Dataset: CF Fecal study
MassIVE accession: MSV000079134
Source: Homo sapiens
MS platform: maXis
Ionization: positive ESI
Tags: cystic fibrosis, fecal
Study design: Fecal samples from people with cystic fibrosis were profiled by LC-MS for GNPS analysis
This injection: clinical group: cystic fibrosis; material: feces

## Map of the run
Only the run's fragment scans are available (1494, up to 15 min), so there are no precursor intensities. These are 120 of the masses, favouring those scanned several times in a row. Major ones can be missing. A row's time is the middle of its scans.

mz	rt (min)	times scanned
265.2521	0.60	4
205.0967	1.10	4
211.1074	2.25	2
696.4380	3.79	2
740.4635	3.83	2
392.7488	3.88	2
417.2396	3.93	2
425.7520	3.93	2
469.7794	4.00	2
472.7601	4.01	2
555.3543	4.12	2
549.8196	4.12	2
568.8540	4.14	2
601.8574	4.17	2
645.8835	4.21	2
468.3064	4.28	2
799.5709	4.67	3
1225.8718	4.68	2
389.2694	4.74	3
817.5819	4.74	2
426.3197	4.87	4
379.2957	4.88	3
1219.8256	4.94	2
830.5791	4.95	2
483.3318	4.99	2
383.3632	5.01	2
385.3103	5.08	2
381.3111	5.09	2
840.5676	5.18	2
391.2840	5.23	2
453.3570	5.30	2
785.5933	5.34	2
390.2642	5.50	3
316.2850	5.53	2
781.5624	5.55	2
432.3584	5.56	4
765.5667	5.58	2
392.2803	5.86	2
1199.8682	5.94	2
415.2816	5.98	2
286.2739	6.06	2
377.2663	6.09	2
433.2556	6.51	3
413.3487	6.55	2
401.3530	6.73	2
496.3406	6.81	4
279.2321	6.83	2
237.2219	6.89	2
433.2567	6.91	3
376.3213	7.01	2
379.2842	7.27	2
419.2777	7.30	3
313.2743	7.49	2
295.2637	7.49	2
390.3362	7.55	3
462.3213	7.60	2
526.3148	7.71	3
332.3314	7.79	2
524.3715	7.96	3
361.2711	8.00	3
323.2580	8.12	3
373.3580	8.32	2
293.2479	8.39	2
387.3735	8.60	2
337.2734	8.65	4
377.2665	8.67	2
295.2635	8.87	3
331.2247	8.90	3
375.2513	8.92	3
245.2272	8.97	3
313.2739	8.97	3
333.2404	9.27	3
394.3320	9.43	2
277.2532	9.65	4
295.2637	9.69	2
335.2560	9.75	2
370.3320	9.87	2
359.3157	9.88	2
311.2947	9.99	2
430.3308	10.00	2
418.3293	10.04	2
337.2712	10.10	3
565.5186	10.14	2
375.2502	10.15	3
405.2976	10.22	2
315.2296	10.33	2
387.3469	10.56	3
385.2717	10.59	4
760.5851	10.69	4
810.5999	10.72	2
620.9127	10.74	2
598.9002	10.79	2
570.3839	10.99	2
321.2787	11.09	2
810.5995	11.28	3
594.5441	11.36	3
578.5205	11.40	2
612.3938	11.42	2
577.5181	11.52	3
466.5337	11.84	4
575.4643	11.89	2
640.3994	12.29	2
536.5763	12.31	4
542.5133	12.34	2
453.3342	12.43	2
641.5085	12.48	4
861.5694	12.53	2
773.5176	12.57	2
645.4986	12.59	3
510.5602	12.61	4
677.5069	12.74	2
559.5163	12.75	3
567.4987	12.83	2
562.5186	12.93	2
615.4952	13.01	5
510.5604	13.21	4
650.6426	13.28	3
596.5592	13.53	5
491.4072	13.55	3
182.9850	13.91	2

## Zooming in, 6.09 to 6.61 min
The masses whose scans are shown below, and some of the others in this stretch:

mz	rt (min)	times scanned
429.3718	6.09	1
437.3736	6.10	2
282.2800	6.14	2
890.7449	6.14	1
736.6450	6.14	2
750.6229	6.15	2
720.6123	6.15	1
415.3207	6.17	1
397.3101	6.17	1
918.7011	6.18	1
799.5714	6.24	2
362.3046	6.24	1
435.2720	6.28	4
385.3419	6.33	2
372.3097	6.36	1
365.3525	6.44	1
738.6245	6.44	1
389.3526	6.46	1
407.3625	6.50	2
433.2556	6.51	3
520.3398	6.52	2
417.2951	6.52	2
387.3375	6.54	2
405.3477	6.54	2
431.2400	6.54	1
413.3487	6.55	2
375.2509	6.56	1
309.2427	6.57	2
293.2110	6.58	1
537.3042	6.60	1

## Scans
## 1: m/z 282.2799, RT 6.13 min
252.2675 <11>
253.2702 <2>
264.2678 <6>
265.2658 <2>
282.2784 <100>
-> Composition C18H36NO+; not identified further. (p = 1.00)

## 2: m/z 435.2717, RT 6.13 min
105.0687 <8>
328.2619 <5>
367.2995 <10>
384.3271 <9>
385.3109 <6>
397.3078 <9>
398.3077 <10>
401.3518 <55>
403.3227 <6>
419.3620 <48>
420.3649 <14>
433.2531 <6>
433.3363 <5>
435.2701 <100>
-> Ion formula probably C23H40NaO6+. The call may need more than this one scan. Much of the strong signal is not assigned to this ion.

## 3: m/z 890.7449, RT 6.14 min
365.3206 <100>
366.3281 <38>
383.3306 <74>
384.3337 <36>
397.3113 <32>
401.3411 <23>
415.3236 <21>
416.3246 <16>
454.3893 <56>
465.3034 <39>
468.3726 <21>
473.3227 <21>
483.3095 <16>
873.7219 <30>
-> Tentatively 5beta-cholestane-3alpha,7alpha,12alpha,26-tetrol, CC(CO)CCCC(C)C1CCC2C3C(O)CC4CC(O)CCC4(C)C3CC(O)C12C or a related isomer (C27H48O4, [2M+NH4]+). Another ion of the same compound would help confirm this. (p = 0.68)

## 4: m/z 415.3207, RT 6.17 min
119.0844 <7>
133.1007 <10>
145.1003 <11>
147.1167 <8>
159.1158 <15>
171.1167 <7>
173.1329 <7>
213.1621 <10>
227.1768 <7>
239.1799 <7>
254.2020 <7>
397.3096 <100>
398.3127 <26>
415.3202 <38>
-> Composition C27H43O3+; not identified further. (p = 1.00) Class: Steroids and steroid derivatives.

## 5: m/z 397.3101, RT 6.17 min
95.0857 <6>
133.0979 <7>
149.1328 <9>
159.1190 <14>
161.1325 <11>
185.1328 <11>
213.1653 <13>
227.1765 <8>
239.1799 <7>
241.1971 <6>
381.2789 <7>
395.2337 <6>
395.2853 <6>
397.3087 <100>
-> Fragments: 185.1328 C14H17+, 161.1325 C12H17+. Ion formula probably C27H41O2+.

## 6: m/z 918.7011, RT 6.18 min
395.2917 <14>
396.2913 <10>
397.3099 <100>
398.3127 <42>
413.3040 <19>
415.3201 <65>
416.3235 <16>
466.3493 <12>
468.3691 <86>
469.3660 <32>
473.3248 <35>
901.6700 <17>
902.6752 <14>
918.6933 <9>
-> Neutral losses: NH3 to 901.6700. Ion formula probably C54H96NO10+. Another ion of the same compound would help confirm this. (p = 0.79)

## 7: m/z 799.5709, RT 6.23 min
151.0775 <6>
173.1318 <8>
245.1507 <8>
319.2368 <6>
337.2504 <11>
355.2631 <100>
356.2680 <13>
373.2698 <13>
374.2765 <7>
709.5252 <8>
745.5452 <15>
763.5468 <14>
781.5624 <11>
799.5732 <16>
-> Neutral losses: H2O to 781.5624, 2 H2O to 763.5468. Peaks explained: 781.5624 C48H77O8+, 763.5468 C48H75O7+, 709.5252 C41H73O9+, 355.2631 C24H35O2+, 337.2504 C24H33O+, 173.1318 C13H17+. Tentatively CC(CCC(=O)OC1CCC2(C)C(C1)CC(O)C1C2CC(O)C2(C)C(C(C)CCC(=O)O)CCC12)C1CCC2C3C(O)CC4CC(O)CCC4(C)C3CC(O)C12C or a related isomer (C48H78O9, [M+H]+). (p = 0.52).
Ranked candidates for C48H78O9 [M+H]+: CC(CCC(=O)OC1CCC2(C)C(C1)CC(O)C1C2CC(O)C2(C)C(C(C)CCC(=O)O)CCC12)C1CCC2C3C(O)CC4CC(O)CCC4(C)C3CC(O)C12C (0.29) | CC(CCC(=O)OC(=O)CCC(C)C1CCC2C3C(O)CC4CC(O)CCC4(C)C3CC(O)C12C)C1CCC2C3C(O)CC4CC(O)CCC4(C)C3CC(O)C12C (0.07) | something else (0.64)

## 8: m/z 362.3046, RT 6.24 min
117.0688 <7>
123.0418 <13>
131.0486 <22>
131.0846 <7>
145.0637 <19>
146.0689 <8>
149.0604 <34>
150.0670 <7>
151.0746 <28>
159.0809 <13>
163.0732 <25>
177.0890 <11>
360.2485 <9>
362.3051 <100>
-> Composition C23H40NO2+; not identified further. (p = 0.99) Class: Carboxylic acids and derivatives.

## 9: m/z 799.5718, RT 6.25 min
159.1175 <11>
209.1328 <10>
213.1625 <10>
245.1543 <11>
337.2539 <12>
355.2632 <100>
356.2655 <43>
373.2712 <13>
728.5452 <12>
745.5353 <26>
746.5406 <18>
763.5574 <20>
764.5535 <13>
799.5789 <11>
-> Neutral losses: 3 H2O to 745.5353. Assigned product ions: 745.5353 C48H73O6+, 373.2712 C24H37O3+, 355.2632 C24H35O2+, 337.2539 C24H33O+. Tentatively CC(CCC(=O)OC1CCC2(C)C(C1)CC(O)C1C2CC(O)C2(C)C(C(C)CCC(=O)O)CCC12)C1CCC2C3C(O)CC4CC(O)CCC4(C)C3CC(O)C12C or a related isomer (C48H78O9, [M+H]+). (p = 0.52).
Ranked candidates for C48H78O9 [M+H]+: CC(CCC(=O)OC1CCC2(C)C(C1)CC(O)C1C2CC(O)C2(C)C(C(C)CCC(=O)O)CCC12)C1CCC2C3C(O)CC4CC(O)CCC4(C)C3CC(O)C12C (0.29) | CC(CCC(=O)OC(=O)CCC(C)C1CCC2C3C(O)CC4CC(O)CCC4(C)C3CC(O)C12C)C1CCC2C3C(O)CC4CC(O)CCC4(C)C3CC(O)C12C (0.07) | something else (0.64)

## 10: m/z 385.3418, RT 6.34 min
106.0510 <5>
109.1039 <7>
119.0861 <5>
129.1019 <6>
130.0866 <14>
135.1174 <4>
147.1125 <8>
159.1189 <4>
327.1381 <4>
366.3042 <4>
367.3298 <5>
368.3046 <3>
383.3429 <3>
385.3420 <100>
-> Neutral losses: H2O to 367.3298. Likely formula C22H44N2O3 ([M+H]+, ion C22H45N2O3+). (p = 0.75)

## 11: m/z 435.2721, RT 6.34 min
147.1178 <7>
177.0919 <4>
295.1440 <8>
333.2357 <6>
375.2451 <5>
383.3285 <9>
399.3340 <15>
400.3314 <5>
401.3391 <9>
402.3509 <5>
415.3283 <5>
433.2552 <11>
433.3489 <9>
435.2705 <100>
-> Ion formula probably C23H40NaO6+. The call may need more than this one scan.

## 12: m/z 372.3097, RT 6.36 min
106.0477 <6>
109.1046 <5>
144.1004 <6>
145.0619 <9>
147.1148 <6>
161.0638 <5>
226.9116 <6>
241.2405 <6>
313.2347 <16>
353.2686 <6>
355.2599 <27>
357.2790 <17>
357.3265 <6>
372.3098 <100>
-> Neutral losses: C3H9N to 313.2347. Composition C21H42NO4+; not identified further. This scan alone may not settle the call.

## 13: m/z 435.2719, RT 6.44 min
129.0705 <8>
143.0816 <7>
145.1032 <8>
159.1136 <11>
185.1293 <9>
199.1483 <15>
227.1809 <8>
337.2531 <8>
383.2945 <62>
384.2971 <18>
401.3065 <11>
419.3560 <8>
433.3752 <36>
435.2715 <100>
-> By mass alone: 129.0705 C10H9+.

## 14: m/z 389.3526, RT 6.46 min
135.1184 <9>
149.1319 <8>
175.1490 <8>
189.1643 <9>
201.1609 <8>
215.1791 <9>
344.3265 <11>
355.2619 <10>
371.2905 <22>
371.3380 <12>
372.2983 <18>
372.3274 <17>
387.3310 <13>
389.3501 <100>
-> Neutral losses: NH3 to 372.3274. Assigned product ions: 372.3274 C25H42NO+, 215.1791 C16H23+, 189.1643 C14H21+, 175.1490 C13H19+. Ion formula probably C25H45N2O+.

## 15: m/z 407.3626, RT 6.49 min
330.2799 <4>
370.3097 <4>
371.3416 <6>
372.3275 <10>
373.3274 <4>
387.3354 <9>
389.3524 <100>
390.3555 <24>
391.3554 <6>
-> Neutral losses: H2O to 389.3524. Ion formula probably C25H47N2O2+. (p = 0.76)

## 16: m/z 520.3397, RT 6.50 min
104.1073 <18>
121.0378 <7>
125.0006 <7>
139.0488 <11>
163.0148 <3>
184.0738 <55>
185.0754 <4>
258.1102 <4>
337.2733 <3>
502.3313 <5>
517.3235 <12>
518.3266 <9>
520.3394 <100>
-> Fragment formulas: 184.0738 C5H15NO4P+, 104.1073 C5H14NO+. Level 3: LPC 18:2 | C26H50NO7P | [M+H]+.

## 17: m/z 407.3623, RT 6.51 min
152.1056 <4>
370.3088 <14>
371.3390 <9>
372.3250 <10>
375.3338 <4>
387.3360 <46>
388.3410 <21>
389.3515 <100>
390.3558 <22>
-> Ion formula probably C25H47N2O2+. (p = 0.76)

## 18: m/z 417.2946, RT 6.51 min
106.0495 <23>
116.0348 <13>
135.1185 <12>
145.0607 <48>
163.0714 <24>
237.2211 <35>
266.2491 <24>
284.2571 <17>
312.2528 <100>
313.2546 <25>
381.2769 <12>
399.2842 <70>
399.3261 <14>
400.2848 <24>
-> Assigned product ions: 399.2842 C21H39N2O5+, 312.2528 C18H34NO3+, 145.0607 C5H9N2O3+. Likely formula C21H40N2O6 ([M+H]+, ion C21H41N2O6+). (p = 0.97). Class: Carboxylic acids and derivatives.
Ranked candidates for C21H40N2O6 [M+H]+: CCCCCCCCCCCCCC(O)CC(=O)NCC(=O)NC(CO)C(=O)O (in silico) (0.20) | CC(C)CCCCCCCCCCC(O)CC(=O)NCC(=O)NC(CO)C(=O)O (in silico) (0.04) | something else (0.76)

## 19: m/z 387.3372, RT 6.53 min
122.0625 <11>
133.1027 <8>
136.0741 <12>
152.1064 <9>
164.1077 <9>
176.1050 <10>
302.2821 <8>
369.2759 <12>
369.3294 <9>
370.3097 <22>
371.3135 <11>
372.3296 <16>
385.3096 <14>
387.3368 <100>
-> Neutral losses: NH3 to 370.3097. Ion formula probably C25H43N2O+. This scan alone may not settle the call.

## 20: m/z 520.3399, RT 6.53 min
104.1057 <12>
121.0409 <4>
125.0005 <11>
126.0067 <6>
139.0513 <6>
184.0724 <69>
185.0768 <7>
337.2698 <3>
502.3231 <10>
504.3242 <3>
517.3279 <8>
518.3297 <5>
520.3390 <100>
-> Level 3: LPC 18:2 | C26H50NO7P | [M+H]+.

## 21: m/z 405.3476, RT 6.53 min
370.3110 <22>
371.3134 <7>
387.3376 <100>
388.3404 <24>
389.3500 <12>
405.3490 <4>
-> Ion formula probably C25H45N2O2+. Another ion of the same compound would help confirm this. (p = 0.79)

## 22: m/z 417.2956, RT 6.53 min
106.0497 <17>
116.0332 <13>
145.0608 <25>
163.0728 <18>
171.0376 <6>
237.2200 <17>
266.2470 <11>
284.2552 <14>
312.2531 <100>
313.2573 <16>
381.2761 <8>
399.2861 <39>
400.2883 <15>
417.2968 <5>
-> Assigned ions: 399.2861 C21H39N2O5+, 312.2531 C18H34NO3+, 145.0608 C5H9N2O3+, 106.0497 C3H8NO3+. Likely formula C21H40N2O6 ([M+H]+, ion C21H41N2O6+). (p = 0.98).
Ranked candidates for C21H40N2O6 [M+H]+: CCCCCCCCCCCCCC(O)CC(=O)NCC(=O)NC(CO)C(=O)O (in silico) (0.20) | CC(C)CCCCCCCCCCC(O)CC(=O)NCC(=O)NC(CO)C(=O)O (in silico) (0.04) | something else (0.76)

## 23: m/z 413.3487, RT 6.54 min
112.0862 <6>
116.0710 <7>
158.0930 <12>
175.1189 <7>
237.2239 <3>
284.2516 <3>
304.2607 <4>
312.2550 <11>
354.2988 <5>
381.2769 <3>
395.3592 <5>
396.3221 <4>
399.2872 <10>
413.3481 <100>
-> Neutral losses: NH3 to 396.3221. Fragments: 175.1189 C6H15N4O2+, 158.0930 C6H12N3O2+, 116.0710 C5H10NO2+, 112.0862 C5H10N3+. Tentatively C16:0 N-Acyl Arginine, CCCCCCCCCCCCCCCC(=O)NC(CCCN=C(N)N)C(=O)O or a related isomer (C22H44N4O3, [M+H]+). (p = 0.55) Class: Carboxylic acids and derivatives.

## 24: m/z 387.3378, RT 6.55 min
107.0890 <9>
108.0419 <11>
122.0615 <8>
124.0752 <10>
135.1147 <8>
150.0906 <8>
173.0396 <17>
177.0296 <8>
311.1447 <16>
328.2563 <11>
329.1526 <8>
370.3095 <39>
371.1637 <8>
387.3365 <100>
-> Neutral losses: NH3 to 370.3095. Peaks explained: 370.3095 C25H40NO+, 150.0906 C9H12NO+, 124.0752 C7H10NO+. Ion formula probably C25H43N2O+.

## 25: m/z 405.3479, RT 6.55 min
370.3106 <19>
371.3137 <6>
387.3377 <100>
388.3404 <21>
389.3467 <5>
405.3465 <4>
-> Ion formula probably C25H45N2O2+. Another ion of the same compound would help confirm this. (p = 0.77)

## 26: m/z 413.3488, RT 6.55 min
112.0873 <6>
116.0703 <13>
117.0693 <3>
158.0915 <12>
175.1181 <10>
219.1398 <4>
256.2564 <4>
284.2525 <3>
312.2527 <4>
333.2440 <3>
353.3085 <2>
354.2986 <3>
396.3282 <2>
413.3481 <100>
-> Fragment formulas: 175.1181 C6H15N4O2+, 158.0915 C6H12N3O2+, 116.0703 C5H10NO2+, 112.0873 C5H10N3+. Tentatively C16:0 N-Acyl Arginine, CCCCCCCCCCCCCCCC(=O)NC(CCCN=C(N)N)C(=O)O or a related isomer (C22H44N4O3, [M+H]+). (p = 0.58). Class: Carboxylic acids and derivatives.
Ranked candidates for C22H44N4O3 [M+H]+: C16:0 N-Acyl Arginine, CCCCCCCCCCCCCCCC(=O)NC(CCCN=C(N)N)C(=O)O (0.21) | something else (0.79)

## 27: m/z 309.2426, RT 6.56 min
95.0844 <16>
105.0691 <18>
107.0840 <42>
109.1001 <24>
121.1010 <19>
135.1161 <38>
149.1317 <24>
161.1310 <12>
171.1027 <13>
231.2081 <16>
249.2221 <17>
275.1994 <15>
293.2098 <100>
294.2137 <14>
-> Neutral losses: C2H4O2 to 249.2221. Ion formula probably C19H33O3+. (p = 0.65)

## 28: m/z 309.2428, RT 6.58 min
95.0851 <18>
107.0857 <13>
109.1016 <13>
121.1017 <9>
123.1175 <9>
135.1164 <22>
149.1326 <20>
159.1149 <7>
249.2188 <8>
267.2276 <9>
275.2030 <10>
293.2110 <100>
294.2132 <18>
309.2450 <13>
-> Ion formula probably C19H33O3+. (p = 0.65)

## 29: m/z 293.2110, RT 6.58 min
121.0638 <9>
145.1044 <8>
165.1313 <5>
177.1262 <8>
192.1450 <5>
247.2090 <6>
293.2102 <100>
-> Peaks explained: 177.1262 C12H17O+, 121.0638 C8H9O+. Ion formula probably C18H29O3+.

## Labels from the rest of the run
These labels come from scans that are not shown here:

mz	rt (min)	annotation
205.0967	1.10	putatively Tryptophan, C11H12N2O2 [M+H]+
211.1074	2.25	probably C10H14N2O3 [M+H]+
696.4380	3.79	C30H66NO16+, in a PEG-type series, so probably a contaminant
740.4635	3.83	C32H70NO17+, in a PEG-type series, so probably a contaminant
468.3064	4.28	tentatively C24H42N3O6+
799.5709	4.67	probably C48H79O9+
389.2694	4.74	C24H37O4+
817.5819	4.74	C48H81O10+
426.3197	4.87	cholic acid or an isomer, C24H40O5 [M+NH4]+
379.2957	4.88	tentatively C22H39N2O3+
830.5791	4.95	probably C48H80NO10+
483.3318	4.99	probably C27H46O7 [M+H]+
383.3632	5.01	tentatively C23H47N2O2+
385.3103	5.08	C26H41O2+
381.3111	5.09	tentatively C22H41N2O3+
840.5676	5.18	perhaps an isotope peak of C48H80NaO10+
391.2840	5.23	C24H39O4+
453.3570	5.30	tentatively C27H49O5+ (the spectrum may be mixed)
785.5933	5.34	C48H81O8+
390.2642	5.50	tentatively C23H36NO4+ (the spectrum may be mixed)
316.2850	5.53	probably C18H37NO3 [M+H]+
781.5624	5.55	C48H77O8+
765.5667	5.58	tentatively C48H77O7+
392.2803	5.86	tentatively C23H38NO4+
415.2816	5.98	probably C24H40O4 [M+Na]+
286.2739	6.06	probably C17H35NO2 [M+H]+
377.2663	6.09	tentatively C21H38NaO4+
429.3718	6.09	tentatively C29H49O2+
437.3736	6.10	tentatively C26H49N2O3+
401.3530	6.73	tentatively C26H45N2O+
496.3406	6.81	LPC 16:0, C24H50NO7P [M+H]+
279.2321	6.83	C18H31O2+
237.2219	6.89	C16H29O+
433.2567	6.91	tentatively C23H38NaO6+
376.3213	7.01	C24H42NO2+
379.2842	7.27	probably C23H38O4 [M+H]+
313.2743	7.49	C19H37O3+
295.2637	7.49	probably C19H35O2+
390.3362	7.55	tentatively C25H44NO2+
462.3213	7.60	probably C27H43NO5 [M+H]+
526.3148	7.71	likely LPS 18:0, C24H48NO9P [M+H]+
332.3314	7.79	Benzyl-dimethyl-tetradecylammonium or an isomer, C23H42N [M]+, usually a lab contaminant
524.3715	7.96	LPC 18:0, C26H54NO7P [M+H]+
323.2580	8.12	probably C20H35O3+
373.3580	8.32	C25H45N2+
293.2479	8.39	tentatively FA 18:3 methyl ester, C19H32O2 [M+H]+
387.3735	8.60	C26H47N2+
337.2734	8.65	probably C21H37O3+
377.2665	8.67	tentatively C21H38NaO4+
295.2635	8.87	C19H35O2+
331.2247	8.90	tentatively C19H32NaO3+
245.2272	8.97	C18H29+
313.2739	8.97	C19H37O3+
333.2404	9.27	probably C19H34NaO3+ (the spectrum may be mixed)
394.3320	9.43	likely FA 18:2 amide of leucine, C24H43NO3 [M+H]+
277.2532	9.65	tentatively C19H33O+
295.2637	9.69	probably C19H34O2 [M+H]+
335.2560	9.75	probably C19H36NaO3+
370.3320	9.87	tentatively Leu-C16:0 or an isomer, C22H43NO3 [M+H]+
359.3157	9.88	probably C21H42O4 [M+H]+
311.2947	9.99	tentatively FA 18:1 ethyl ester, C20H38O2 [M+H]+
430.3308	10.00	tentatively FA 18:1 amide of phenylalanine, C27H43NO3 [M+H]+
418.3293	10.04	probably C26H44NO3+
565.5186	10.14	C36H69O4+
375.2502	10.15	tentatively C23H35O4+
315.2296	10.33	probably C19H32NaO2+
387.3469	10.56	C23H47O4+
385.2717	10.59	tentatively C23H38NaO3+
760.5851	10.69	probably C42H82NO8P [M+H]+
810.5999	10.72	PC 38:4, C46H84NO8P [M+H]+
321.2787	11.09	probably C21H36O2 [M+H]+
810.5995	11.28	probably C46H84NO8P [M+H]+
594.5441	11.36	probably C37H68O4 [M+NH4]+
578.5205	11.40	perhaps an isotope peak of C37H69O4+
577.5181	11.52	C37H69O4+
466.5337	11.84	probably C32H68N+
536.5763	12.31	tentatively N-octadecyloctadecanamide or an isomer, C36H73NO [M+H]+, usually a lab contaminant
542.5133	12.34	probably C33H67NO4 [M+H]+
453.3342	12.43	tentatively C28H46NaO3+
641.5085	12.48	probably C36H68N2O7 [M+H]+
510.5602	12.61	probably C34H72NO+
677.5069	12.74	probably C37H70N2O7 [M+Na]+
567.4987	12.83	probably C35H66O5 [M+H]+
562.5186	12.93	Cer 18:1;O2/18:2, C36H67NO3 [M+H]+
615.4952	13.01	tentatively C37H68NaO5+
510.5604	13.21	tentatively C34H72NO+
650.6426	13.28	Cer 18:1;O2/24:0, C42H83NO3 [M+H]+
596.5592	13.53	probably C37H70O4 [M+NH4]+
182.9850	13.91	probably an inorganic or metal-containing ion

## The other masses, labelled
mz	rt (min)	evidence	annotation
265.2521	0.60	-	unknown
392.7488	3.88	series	probably a PEG-type polymer or detergent, one of a series with steps of C2H4O
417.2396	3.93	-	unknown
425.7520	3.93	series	probably a PEG-type polymer or detergent, one of a series with steps of C2H4O
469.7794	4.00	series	probably a PEG-type polymer or detergent, one of a series with steps of C2H4O
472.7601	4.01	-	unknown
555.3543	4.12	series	probably a PEG-type polymer or detergent, one of a series with steps of C2H4O
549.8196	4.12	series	probably a PEG-type polymer or detergent, one of a series with steps of C2H4O
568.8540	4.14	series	probably a PEG-type polymer or detergent, one of a series with steps of C2H4O
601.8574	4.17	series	probably a PEG-type polymer or detergent, one of a series with steps of C2H4O
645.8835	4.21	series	probably a PEG-type polymer or detergent, one of a series with steps of C2H4O
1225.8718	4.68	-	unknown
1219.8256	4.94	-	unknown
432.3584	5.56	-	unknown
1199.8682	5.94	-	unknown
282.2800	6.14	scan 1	C18H36NO+
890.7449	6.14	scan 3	tentatively 5beta-cholestane-3alpha,7alpha,12alpha,26-tetrol or an isomer, C27H48O4 [2M+NH4]+
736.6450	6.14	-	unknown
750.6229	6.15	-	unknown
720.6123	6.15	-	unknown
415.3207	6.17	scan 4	C27H43O3+
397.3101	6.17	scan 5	tentatively C27H41O2+
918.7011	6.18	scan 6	tentatively C54H96NO10+
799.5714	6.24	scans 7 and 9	tentatively CC(CCC(=O)OC1CCC2(C)C(C1)CC(O)C1C2CC(O)C2(C)C(C(C)CCC(=O)O)CCC12)C1CCC2C3C(O)CC4CC(O)CCC4(C)C3CC(O)C12C or an isomer, C48H78O9 [M+H]+
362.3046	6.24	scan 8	C23H40NO2+
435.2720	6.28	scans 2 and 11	tentatively C23H40NaO6+ (the spectrum may be mixed)
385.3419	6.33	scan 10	probably C22H44N2O3 [M+H]+
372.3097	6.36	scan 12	probably C21H42NO4+
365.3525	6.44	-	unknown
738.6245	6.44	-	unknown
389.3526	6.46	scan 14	tentatively C25H45N2O+
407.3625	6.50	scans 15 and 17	tentatively C25H47N2O2+
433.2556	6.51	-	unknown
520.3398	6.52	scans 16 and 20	LPC 18:2, C26H50NO7P [M+H]+
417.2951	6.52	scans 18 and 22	probably C21H40N2O6 [M+H]+
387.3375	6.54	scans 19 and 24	tentatively C25H43N2O+
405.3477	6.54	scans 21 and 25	tentatively C25H45N2O2+
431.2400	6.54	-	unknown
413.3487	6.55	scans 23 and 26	tentatively C16:0 N-Acyl Arginine or an isomer, C22H44N4O3 [M+H]+
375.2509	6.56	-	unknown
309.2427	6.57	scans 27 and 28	tentatively C19H33O3+
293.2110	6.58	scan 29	tentatively C18H29O3+
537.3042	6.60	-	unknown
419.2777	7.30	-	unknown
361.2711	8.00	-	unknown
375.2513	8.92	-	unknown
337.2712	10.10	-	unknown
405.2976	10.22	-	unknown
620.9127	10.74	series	probably a PEG-type polymer or detergent, one of a series with steps of C2H4O
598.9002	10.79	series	probably a PEG-type polymer or detergent, one of a series with steps of C2H4O
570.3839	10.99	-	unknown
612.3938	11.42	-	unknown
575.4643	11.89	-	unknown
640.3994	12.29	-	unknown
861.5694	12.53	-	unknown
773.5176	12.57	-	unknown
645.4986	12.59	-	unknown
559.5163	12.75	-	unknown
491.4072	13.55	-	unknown